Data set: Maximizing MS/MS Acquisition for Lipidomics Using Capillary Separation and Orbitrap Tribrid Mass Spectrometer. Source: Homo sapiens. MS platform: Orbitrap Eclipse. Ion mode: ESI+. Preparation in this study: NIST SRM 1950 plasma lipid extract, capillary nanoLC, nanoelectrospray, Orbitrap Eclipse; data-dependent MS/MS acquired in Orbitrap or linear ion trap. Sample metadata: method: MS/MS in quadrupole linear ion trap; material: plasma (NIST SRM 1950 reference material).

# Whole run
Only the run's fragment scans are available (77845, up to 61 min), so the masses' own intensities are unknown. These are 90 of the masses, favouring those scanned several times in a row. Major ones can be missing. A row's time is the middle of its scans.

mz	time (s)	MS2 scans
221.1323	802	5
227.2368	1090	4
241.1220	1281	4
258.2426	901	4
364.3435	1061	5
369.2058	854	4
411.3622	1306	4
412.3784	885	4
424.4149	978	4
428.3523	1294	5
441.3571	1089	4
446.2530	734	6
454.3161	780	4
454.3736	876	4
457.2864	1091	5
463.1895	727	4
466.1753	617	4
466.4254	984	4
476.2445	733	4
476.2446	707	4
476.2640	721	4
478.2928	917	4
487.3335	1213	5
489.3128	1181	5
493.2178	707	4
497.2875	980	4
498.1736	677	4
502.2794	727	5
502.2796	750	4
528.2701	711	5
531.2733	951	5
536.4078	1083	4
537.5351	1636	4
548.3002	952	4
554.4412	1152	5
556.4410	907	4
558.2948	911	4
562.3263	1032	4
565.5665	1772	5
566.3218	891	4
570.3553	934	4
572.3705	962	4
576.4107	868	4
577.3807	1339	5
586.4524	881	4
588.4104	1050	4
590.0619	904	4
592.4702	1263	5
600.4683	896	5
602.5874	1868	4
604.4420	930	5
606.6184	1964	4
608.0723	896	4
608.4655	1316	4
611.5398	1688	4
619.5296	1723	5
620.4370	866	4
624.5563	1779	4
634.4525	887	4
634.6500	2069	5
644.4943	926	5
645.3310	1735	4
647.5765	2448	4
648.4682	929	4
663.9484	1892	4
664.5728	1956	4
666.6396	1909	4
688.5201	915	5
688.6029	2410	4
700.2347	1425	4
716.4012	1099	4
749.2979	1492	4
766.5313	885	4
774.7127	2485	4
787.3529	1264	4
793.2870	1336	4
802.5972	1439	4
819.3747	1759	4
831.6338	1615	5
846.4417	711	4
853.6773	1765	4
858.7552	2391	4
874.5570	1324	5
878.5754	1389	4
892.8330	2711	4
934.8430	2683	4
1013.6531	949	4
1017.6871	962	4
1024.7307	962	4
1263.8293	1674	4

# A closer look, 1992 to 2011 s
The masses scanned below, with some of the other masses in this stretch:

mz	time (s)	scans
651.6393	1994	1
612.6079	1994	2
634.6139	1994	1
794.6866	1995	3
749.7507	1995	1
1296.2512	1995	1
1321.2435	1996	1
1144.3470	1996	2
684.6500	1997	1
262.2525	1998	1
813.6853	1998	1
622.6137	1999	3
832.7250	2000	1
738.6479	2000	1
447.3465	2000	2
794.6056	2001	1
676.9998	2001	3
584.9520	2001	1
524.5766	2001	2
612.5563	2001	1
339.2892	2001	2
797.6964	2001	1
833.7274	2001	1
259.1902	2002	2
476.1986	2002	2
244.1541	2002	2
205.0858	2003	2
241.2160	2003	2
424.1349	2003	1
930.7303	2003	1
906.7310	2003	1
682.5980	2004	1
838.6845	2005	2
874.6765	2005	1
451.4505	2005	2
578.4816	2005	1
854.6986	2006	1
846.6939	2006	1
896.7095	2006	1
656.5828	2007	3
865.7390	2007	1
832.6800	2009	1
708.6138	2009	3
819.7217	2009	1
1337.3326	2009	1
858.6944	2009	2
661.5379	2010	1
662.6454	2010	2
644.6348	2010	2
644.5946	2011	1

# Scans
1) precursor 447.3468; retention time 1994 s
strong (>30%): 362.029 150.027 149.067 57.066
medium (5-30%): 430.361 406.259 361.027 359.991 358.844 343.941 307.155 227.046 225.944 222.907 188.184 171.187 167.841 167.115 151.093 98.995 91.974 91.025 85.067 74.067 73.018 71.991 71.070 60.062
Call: Ion formula probably C28H47O4+. Much of the strong signal is not assigned to this ion.

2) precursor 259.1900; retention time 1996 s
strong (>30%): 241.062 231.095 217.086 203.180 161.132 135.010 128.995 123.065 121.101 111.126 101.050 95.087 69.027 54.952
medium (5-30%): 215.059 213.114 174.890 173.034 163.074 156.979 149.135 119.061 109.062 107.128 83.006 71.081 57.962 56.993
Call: No formula scored well. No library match.

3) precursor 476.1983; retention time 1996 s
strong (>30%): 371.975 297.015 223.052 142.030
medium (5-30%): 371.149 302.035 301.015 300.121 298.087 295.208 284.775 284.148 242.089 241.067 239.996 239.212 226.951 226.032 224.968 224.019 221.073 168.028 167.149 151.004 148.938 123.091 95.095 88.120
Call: No formula scored well. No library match.

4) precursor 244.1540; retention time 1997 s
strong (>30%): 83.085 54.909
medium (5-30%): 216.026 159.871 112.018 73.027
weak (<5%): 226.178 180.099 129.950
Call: Ion formula probably C12H22NO4+.

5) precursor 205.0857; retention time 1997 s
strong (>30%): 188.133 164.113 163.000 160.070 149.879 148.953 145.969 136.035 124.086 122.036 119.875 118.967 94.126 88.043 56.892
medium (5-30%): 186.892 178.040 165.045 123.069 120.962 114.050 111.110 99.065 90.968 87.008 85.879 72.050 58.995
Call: No formula scored well. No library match.

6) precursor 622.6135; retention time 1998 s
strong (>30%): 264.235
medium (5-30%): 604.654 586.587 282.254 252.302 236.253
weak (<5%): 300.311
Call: Ion formula C40H80NO3+; adduct and structure open. A better scan would help confirm this. Much of the strong signal is not assigned to this ion.

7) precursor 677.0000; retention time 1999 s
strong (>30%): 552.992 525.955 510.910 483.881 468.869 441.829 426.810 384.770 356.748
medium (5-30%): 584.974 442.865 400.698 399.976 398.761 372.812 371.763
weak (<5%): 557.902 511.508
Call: Reads as inorganic or metal-containing ion. Estimated probability 0.65.

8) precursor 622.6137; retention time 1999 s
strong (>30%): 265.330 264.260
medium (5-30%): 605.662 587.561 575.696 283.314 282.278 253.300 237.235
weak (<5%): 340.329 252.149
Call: Ion formula C40H80NO3+; adduct and structure open. A better scan would help confirm this. Much of the strong signal is not assigned to this ion.

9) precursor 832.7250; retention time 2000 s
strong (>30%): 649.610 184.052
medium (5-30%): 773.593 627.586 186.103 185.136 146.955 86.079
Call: Tentatively the lipid SM 42:1;O2 (C47H95N2O6P, [M+NH4]+). Another ion of the same compound would help confirm this. Estimated probability 0.62.

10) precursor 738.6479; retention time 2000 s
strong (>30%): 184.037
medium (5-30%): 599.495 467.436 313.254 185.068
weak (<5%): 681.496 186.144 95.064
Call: Ranked ion formulas (unconfirmed): C45H85N3NaO3+, score 0.19. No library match.

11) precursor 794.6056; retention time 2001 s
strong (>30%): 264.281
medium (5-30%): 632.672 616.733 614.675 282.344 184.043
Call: Tentatively the lipid PC 38:3 (C46H86NO8P, [M+H-H2O]+). Estimated probability 0.69.

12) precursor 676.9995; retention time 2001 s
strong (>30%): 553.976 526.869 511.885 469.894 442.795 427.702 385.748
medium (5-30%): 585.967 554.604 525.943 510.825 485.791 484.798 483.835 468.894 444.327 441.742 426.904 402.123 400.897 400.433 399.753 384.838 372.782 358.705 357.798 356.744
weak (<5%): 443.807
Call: Reads as inorganic or metal-containing ion. Estimated probability 0.65.

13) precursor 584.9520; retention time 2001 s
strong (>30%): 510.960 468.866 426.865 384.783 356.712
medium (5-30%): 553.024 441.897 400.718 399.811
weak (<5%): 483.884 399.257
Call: Reads as inorganic or metal-containing ion. Estimated probability 0.65.

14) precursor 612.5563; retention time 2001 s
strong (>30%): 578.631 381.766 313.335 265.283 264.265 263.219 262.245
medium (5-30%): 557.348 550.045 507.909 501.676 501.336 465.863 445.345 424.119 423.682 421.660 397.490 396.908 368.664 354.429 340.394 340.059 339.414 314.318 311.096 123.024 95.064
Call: Ion formula probably C37H74NO5+. Much of the strong signal is not assigned to this ion.

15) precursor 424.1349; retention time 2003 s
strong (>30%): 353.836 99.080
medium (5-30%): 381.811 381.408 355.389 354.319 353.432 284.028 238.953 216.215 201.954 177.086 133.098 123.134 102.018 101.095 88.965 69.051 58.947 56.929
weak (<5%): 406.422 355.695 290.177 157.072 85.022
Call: No formula scored well. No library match.

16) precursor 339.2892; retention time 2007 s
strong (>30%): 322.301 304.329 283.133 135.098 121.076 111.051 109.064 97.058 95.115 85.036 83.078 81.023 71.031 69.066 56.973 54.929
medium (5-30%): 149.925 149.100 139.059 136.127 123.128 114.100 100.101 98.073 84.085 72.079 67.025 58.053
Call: No formula scored well. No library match.

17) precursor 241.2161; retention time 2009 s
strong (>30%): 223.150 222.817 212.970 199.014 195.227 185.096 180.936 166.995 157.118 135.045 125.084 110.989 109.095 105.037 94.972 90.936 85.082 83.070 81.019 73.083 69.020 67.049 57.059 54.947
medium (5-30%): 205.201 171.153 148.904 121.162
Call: Ion formula probably C15H29O2+. Much of the strong signal is not assigned to this ion.

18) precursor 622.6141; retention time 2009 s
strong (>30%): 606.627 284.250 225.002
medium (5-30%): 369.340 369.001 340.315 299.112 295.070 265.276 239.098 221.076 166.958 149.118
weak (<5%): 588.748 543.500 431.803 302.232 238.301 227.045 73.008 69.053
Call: Ion formula C40H80NO3+; adduct and structure open. A better scan would help confirm this. Much of the strong signal is not assigned to this ion.

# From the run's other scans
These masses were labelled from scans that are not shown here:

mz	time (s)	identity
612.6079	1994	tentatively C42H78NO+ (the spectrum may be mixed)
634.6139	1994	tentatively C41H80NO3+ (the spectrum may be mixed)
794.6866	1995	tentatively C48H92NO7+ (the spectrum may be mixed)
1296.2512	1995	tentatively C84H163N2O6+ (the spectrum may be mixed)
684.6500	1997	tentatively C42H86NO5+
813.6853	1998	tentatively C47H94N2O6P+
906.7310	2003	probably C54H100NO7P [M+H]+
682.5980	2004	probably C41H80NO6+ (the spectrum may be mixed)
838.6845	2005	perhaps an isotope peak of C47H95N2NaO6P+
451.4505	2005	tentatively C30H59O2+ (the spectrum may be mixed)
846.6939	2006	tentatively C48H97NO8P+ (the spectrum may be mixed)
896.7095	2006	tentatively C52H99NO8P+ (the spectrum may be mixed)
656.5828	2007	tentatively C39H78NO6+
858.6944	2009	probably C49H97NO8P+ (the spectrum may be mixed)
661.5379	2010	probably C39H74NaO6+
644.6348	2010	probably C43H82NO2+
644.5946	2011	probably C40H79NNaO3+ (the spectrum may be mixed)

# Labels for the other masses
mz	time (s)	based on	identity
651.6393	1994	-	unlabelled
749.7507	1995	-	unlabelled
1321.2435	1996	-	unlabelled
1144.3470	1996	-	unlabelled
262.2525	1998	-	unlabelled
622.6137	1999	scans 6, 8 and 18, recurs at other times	probably C40H80NO3+ (the spectrum may be mixed) (perhaps background, or a peak's tail)
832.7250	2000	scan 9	tentatively SM 42:1;O2, C47H95N2O6P [M+NH4]+
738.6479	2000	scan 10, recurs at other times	unlabelled (perhaps background, or a peak's tail)
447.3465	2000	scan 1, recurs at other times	tentatively C28H47O4+ (the spectrum may be mixed) (perhaps background, or a peak's tail)
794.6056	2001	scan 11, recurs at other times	tentatively PC 38:3, C46H86NO8P [M+H-H2O]+ (perhaps background, or a peak's tail)
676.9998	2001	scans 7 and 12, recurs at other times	probably an inorganic or metal-containing ion (perhaps background, or a peak's tail)
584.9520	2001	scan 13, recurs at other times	probably an inorganic or metal-containing ion (perhaps background, or a peak's tail)
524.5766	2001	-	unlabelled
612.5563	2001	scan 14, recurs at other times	tentatively C37H74NO5+ (the spectrum may be mixed) (perhaps background, or a peak's tail)
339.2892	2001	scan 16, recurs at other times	unlabelled (perhaps background, or a peak's tail)
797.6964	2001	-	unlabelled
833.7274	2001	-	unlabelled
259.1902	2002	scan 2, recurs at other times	unlabelled (perhaps background, or a peak's tail)
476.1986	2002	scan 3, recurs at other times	unlabelled (perhaps background, or a peak's tail)
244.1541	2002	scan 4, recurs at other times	tentatively C12H22NO4+ (perhaps background, or a peak's tail)
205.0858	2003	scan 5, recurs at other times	unlabelled (perhaps background, or a peak's tail)
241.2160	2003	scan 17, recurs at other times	tentatively C15H29O2+ (the spectrum may be mixed) (perhaps background, or a peak's tail)
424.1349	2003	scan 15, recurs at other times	unlabelled (perhaps background, or a peak's tail)
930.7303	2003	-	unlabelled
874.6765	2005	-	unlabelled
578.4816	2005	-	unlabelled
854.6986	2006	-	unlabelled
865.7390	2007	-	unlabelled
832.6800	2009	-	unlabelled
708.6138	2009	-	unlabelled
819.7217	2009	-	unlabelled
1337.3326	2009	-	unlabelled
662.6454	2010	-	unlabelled